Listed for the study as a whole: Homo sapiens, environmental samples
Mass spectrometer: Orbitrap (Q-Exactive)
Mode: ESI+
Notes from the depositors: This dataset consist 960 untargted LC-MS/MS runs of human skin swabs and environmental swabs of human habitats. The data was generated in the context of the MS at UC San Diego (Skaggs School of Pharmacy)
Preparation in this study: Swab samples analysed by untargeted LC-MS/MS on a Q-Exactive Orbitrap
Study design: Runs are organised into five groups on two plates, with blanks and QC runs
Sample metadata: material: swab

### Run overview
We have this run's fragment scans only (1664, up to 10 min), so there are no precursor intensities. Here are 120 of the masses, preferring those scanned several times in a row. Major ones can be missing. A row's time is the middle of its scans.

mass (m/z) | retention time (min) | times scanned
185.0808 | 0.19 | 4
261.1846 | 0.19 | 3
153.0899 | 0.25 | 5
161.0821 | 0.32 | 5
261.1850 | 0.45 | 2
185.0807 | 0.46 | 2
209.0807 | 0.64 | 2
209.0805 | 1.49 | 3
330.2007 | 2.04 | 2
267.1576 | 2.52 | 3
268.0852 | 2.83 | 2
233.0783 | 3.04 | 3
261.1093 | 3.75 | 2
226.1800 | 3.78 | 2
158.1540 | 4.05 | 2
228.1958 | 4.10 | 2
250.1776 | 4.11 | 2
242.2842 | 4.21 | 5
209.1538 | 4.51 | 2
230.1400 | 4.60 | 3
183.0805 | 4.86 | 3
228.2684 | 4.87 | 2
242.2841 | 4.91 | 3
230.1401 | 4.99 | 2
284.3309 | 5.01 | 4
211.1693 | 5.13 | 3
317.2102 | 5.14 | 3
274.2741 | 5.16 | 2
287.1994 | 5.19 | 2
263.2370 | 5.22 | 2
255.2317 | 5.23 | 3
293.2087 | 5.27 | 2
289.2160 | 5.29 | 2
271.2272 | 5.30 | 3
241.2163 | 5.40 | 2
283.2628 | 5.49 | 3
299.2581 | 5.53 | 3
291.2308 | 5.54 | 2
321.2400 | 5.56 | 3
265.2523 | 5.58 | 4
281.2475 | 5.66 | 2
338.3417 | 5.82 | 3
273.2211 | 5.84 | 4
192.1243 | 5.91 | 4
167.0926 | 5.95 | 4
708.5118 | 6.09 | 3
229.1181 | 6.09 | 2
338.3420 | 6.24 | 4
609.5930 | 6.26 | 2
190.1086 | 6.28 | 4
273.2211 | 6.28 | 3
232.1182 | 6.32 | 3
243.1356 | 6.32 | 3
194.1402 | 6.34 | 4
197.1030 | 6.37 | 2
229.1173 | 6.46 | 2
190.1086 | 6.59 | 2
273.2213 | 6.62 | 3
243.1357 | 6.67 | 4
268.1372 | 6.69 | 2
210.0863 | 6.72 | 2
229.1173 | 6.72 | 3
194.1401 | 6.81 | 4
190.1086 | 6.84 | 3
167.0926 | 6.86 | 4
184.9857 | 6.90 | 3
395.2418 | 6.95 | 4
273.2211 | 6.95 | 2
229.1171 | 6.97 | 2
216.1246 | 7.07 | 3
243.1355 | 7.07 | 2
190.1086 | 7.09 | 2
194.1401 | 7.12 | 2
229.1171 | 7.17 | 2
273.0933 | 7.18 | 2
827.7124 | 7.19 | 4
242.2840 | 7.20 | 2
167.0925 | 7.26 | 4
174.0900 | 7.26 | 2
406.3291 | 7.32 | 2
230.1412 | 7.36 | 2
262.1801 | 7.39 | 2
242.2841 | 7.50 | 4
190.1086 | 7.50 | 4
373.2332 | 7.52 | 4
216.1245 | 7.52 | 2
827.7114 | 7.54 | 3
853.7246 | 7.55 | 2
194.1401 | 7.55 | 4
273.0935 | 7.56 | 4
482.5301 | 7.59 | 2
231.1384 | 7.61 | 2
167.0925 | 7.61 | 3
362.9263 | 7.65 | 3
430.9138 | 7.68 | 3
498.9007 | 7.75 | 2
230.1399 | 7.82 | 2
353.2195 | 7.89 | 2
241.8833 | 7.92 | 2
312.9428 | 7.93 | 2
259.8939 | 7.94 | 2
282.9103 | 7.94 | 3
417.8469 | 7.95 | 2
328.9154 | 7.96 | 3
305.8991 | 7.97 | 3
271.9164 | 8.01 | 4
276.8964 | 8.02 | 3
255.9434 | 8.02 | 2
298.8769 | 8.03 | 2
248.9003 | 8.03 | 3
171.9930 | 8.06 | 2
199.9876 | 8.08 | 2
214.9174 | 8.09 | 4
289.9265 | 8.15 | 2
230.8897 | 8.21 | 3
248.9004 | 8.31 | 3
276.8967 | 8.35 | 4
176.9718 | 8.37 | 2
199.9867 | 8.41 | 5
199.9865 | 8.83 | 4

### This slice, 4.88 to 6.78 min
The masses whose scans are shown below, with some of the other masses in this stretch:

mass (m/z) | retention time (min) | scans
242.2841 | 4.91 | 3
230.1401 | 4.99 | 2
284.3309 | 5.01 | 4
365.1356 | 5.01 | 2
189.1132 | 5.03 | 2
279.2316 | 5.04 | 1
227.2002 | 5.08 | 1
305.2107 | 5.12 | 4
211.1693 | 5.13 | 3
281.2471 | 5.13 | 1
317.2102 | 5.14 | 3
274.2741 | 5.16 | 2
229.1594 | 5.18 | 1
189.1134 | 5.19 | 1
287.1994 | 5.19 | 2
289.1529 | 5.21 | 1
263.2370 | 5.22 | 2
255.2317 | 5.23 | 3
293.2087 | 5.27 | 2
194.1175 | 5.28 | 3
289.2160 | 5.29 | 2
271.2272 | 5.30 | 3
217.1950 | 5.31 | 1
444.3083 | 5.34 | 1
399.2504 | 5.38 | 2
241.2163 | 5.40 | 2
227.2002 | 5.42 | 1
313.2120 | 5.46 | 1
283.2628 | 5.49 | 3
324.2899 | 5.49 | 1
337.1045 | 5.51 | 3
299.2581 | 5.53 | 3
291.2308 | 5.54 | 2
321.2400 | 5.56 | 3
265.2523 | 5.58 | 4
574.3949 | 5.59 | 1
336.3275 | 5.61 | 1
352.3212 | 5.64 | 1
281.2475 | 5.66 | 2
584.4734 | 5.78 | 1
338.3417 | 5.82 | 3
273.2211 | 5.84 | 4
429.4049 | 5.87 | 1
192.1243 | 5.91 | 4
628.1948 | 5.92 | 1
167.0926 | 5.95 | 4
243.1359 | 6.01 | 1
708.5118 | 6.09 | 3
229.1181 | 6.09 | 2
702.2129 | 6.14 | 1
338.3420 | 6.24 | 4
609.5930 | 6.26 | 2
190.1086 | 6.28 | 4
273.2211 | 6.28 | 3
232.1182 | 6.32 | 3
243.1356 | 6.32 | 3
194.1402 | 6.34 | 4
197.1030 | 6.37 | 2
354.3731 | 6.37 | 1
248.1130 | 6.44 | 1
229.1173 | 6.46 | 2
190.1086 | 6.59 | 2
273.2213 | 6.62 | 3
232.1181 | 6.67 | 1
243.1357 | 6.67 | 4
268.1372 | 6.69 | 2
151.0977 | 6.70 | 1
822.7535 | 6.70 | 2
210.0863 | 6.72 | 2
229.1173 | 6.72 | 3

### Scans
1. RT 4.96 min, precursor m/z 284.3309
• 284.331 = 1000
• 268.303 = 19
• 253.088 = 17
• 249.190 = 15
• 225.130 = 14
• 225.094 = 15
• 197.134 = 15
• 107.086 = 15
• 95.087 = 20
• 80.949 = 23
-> Ion formula probably C19H42N+. A better scan would help confirm this.

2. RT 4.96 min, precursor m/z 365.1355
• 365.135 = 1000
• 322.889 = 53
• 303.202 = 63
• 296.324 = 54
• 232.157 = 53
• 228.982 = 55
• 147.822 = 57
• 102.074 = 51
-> Ion formula probably C20H22NaO5+. This ion alone may not settle the call.

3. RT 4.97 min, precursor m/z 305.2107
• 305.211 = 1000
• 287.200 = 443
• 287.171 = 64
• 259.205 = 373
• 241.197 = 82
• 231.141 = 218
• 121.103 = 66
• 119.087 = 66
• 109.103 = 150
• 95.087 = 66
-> Likely formula C19H28O3 ([M+H]+, ion C19H29O3+).

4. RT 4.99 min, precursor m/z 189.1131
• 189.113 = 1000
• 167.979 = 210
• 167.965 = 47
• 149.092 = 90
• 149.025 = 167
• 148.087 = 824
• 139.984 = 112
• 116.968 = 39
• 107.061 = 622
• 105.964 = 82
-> Ion formula probably C10H13N4+. A better scan would help confirm this. Estimated probability 0.88.
Annotated peaks: m/z 107.061 C6H7N2+ (C4H6N2 lost) | m/z 148.087 C8H10N3+ (C2H3N lost) | m/z 189.113 C10H13N4+ (precursor)

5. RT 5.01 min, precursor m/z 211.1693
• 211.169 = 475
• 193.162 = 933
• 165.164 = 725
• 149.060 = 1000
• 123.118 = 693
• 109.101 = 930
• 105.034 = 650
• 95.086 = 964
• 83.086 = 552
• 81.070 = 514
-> Ion formula C13H23O2+; adduct and structure open.

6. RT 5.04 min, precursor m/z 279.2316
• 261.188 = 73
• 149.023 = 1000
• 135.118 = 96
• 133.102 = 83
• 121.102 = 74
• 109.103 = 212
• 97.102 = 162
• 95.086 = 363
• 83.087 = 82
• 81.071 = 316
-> Ion formula C18H31O2+; adduct and structure open. A better scan would help confirm this.

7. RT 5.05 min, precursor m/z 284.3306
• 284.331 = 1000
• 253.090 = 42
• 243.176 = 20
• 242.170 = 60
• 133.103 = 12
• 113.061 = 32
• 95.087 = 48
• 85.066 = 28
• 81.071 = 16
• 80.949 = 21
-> Ion formula probably C19H42N+. A better scan would help confirm this.

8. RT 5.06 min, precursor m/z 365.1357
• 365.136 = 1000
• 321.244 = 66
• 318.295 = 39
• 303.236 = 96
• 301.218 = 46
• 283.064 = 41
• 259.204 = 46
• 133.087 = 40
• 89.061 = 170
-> Ion formula probably C20H22NaO5+. This ion alone may not settle the call.

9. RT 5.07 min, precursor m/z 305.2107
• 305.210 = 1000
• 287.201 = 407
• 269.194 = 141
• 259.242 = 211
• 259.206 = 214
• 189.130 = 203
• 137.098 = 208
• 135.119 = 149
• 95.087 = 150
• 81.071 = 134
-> Losses from the precursor: H2O to 287.201, CH2O2 to 259.206.

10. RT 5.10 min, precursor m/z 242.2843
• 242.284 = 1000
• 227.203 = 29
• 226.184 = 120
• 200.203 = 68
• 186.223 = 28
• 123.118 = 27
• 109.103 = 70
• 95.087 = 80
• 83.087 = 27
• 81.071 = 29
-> Ion formula probably C16H36N+. A better scan would help confirm this.

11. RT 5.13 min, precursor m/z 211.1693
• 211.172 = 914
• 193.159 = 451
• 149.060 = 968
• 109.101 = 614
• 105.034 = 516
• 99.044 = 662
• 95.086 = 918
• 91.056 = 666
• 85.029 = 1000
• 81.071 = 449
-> Losses from the precursor: H2O to 193.159. By mass alone: 109.101 C8H13+, 99.044 C5H7O2+, 95.086 C7H11+, 85.029 C4H5O2+, 81.071 C6H9+.

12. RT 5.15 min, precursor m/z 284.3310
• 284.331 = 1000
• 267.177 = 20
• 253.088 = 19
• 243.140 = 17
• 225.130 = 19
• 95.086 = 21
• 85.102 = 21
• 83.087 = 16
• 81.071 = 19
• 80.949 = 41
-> Ion formula probably C19H42N+.

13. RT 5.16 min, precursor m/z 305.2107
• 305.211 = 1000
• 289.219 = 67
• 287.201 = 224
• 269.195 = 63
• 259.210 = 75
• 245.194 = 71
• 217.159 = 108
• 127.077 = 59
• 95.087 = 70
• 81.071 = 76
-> Ion formula C19H29O3+; adduct and structure open.

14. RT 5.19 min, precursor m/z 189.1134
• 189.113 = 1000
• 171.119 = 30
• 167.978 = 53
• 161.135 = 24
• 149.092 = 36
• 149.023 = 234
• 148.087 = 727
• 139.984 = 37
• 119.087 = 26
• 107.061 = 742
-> Ion formula C10H13N4+; adduct and structure open. A better scan would help confirm this. Estimated probability 0.98.
Annotated peaks: m/z 107.061 C6H7N2+ (C4H6N2 lost) | m/z 148.087 C8H10N3+ (C2H3N lost) | m/z 189.113 C10H13N4+ (precursor)

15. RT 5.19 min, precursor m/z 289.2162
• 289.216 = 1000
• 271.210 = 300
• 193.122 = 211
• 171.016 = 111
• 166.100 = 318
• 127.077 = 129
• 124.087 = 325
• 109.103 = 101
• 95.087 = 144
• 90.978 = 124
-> Ion formula probably C19H29O2+.

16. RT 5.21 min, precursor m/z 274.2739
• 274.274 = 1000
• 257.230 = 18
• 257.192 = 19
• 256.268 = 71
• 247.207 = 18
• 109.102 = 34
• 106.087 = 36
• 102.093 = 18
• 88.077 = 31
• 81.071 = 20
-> Ion formula probably C16H36NO2+.

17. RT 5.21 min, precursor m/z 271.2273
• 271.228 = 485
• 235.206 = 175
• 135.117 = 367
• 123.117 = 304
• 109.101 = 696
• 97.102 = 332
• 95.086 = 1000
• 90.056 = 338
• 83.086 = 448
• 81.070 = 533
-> Likely formula C16H30O3 ([M+H]+, ion C16H31O3+). Estimated probability 0.89.
Annotated peaks: m/z 81.070 C6H9+ | m/z 83.086 C6H11+ | m/z 95.086 C7H11+ | m/z 97.102 C7H13+ | m/z 109.101 C8H13+ | m/z 123.117 C9H15+ | m/z 135.117 C10H15+ | m/z 235.206 C16H27O+ (2 H2O lost) | m/z 271.228 C16H31O3+ (precursor)

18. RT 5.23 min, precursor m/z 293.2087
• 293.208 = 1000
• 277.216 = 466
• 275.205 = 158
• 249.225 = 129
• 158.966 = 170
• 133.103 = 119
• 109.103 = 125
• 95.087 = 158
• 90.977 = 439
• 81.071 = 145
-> Comes out with scan 17, and the two masses fit one molecule, C16H30O3, as [M+H]+ there and [M+Na]+ here. So this ion is probably C16H30NaO3+.

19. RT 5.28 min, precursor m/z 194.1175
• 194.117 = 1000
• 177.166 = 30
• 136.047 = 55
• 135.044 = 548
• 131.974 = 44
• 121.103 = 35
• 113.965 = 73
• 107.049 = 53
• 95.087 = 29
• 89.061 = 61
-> Ion formula C11H16NO2+; adduct and structure open. A better scan would help confirm this. Estimated probability 0.97.
Annotated peaks: m/z 107.049 C7H7O+ (C4H9NO lost) | m/z 135.044 C8H7O2+ (C3H9N lost) | m/z 194.117 C11H16NO2+ (precursor)

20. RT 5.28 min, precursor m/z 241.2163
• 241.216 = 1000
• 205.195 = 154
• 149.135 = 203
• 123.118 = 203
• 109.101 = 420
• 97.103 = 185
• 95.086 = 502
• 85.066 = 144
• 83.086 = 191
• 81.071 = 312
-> Ion formula C15H29O2+; adduct and structure open. This ion alone may not settle the call.

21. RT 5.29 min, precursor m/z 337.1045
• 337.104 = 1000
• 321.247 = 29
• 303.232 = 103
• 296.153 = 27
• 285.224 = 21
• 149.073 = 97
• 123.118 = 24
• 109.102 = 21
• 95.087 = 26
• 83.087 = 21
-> Ion formula probably C18H18NaO5+. A better scan would help confirm this.

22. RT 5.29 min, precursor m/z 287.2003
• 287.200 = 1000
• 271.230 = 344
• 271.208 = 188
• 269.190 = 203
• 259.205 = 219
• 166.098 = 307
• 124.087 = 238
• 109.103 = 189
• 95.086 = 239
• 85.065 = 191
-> This mass peaks at the same time as that of scan 3, and together they fit one molecule, C19H28O3, as [M+H]+ there and [M+H-H2O]+ here. That would make the ion C19H27O2+.

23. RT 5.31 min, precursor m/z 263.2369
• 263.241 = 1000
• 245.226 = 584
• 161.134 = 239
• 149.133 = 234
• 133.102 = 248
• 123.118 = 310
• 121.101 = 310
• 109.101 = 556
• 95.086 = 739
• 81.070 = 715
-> Candidate ion formulas, none certain: C18H31O+ 0.92. Under C18H31O+: peaks explained: 245.226 C18H29+, 149.133 C11H17+, 133.102 C10H13+, 121.101 C9H13+, 109.101 C8H13+, 95.086 C7H11+, 81.070 C6H9+. Losses from the precursor: H2O to 245.226.

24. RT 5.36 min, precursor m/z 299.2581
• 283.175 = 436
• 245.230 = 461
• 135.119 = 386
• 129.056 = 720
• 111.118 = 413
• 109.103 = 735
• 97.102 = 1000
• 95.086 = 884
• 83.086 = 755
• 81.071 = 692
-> Ion formula C18H35O3+; adduct and structure open. A better scan would help confirm this.

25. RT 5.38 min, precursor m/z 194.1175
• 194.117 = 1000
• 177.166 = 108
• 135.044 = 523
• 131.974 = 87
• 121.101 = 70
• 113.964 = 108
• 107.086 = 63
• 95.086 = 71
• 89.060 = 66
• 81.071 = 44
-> Ion formula C11H16NO2+; adduct and structure open. A better scan would help confirm this. Estimated probability 0.96.
Annotated peaks: m/z 95.086 C7H11+ (C4H5NO2 lost) | m/z 107.086 C8H11+ (C3H5NO2 lost) | m/z 121.101 C9H13+ (C2H3NO2 lost) | m/z 135.044 C8H7O2+ (C3H9N lost) | m/z 194.117 C11H16NO2+ (precursor)

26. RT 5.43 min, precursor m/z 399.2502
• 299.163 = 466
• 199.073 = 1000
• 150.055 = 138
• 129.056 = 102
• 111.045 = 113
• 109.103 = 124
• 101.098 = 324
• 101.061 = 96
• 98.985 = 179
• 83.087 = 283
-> Tentatively Tri(butoxyethyl)phosphate, CCCCOCCOP(=O)(OCCOCCCC)OCCOCCCC (C18H39O7P, [M+H]+). Estimated probability 0.53. Likely class: Organic phosphoric acids and derivatives. A better scan would help confirm this.
Chance of each structure for C18H39O7P [M+H]+: Tri(butoxyethyl)phosphate, CCCCOCCOP(=O)(OCCOCCCC)OCCOCCCC, p=0.53 | tris[1-(2-methylpropoxy)ethyl] phosphate, CC(C)COC(C)OP(=O)(OC(C)OCC(C)C)OC(C)OCC(C)C, p=0.08 | tris(3-hydroxyhexyl) phosphate, CCCC(O)CCOP(=O)(OCCC(O)CCC)OCCC(O)CCC, p=0.03 | other, p=0.36
Annotated peaks: m/z 98.985 H4O4P+ | m/z 101.061 C5H9O2+ | m/z 111.045 C6H7O2+ | m/z 129.056 C6H9O3+ | m/z 199.073 C6H16O5P+ | m/z 299.163 C12H28O6P+

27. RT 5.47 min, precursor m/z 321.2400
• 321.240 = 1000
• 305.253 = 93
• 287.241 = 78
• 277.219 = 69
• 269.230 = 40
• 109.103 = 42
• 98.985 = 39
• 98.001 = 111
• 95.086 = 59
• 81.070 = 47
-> Likely formula C18H34O3 ([M+Na]+, ion C18H34NaO3+).

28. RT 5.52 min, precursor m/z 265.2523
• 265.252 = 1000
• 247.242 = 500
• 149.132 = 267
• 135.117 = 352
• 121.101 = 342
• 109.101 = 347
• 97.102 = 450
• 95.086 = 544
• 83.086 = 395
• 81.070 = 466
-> Ion formula C18H33O+; adduct and structure open. Estimated probability 1.00. Likely class: Fatty Acyls.
Annotated peaks: m/z 81.070 C6H9+ | m/z 83.086 C6H11+ | m/z 95.086 C7H11+ | m/z 97.102 C7H13+ | m/z 109.101 C8H13+ | m/z 121.101 C9H13+ | m/z 135.117 C10H15+ | m/z 149.132 C11H17+ | m/z 265.252 C18H33O+ (precursor)

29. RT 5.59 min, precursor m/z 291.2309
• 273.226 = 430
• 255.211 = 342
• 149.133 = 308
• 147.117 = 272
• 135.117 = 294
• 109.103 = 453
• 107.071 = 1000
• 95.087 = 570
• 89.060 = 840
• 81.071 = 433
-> Losses from the precursor: 2 H2O to 255.211. By mass alone: 149.133 C11H17+, 147.117 C11H15+, 135.117 C10H15+, 89.060 C4H9O2+. Often a marker: 89.060 (polyethylene glycol unit); isomers are possible.

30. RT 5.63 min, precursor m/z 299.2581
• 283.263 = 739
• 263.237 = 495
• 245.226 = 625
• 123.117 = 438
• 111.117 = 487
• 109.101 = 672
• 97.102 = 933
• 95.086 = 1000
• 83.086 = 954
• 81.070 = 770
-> Appears at about the same time as scan 27, and the two masses fit one molecule, C18H34O3, as [M+Na]+ there and [M+H]+ here. The ion is then C18H35O3+.
Chance of each structure for C18H34O3 [M+H]+: FA 18:1+1O, CCCCCCCCC1OC1CCCCCCCC(=O)O, p=0.31 | 10-Oxooctadecanoic acid, CCCCCCCCC(=O)CCCCCCCCC(=O)O, p=0.05 | 12-Oxooctadecanoic acid, CCCCCCC(=O)CCCCCCCCCCC(=O)O, p=0.04 | other, p=0.60
Annotated peaks: m/z 81.070 C6H9+ | m/z 83.086 C6H11+ | m/z 95.086 C7H11+ | m/z 97.102 C7H13+ | m/z 109.101 C8H13+ | m/z 111.117 C8H15+ | m/z 123.117 C9H15+ | m/z 245.226 C18H29+ (3 H2O lost)

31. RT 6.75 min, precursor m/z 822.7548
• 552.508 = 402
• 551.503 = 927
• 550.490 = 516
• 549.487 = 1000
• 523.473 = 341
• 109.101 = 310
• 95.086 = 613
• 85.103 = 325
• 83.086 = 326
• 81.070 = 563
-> triacylglycerol; TG 48:1; C51H96O6; [M+NH4]+. Only the total of carbons and double bonds is known.
Annotated peaks: m/z 81.070 C6H9+ | m/z 83.086 C6H11+ | m/z 95.086 C7H11+ | m/z 109.101 C8H13+ | m/z 523.473 C33H63O4+

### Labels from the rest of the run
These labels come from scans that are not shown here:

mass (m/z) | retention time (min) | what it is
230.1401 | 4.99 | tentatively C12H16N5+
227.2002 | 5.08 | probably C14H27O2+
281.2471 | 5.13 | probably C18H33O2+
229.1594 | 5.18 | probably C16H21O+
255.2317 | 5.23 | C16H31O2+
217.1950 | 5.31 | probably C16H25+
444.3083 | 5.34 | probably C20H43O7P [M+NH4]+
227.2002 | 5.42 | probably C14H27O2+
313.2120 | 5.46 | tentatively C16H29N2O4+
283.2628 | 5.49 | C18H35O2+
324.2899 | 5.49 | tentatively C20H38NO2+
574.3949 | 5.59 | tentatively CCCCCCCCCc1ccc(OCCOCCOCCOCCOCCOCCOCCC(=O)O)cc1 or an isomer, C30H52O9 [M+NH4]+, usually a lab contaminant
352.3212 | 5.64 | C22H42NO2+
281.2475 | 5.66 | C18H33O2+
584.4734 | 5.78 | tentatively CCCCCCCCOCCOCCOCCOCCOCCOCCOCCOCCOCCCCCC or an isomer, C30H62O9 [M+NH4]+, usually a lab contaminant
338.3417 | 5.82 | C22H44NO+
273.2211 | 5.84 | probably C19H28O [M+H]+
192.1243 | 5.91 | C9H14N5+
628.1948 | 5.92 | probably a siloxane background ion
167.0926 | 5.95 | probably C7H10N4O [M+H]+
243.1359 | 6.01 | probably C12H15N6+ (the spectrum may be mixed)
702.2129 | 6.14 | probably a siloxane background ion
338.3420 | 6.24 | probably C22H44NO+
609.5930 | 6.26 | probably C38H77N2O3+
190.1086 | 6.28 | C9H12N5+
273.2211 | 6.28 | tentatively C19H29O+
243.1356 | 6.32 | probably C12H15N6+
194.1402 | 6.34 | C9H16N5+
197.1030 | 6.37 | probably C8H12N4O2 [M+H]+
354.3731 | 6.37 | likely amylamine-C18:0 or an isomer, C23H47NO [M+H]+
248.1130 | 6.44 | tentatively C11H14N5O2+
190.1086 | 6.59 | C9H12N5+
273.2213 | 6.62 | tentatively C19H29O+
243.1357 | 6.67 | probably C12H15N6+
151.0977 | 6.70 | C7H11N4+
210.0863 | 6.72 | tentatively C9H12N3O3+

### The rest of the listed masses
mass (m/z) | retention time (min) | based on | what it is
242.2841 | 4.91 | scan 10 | tentatively C16H36N+
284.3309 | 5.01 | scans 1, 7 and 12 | tentatively C19H42N+
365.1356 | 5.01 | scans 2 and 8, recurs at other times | tentatively C20H22NaO5+ (perhaps background, or a peak's tail)
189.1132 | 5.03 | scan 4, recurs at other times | tentatively C10H13N4+ (perhaps background, or a peak's tail)
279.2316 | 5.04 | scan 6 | probably C18H31O2+
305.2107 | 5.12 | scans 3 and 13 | probably C19H28O3 [M+H]+
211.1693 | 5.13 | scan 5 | probably C13H23O2+
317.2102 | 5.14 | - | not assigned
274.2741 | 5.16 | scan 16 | tentatively C16H36NO2+
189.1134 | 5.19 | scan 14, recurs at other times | probably C10H13N4+ (perhaps background, or a peak's tail)
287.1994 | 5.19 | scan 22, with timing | probably [M+H-H2O]+ of the molecule that gives 305.2107 (C19H28O3)
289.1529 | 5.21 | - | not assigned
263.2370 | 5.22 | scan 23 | not assigned
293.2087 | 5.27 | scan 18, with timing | probably [M+Na]+ of the molecule that gives 271.2272 (C16H30O3)
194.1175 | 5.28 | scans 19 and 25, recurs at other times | probably C11H16NO2+ (perhaps background, or a peak's tail)
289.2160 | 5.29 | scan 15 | tentatively C19H29O2+
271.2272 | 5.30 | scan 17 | probably C16H30O3 [M+H]+
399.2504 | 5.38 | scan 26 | tentatively Tri(butoxyethyl)phosphate, C18H39O7P [M+H]+, usually a lab contaminant
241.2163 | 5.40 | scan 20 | probably C15H29O2+
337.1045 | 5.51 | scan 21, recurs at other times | tentatively C18H18NaO5+ (perhaps background, or a peak's tail)
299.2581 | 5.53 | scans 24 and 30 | probably C18H34O3 [M+H]+
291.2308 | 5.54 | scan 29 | not assigned
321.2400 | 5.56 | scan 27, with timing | probably [M+Na]+ of the molecule that gives 299.2581 (C18H34O3)
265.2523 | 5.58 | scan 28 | C18H33O+
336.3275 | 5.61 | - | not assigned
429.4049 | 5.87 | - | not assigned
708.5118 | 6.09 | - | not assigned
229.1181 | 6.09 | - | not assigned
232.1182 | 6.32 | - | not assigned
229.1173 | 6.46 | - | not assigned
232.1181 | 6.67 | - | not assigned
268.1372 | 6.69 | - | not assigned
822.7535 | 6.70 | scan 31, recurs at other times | TG 48:1, C51H96O6 [M+NH4]+ (perhaps background, or a peak's tail)
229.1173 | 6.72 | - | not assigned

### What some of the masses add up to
- At 5.12 min, 2 masses probably come from one molecule, C19H28O3: 305.2107 [M+H]+ and 287.1994 [M+H-H2O]+.
- At 5.30 min, 2 masses probably come from one molecule, C16H30O3: 271.2272 [M+H]+ and 293.2087 [M+Na]+.
- At 5.53 min, 2 masses probably come from one molecule, C18H34O3: 299.2581 [M+H]+ and 321.2400 [M+Na]+.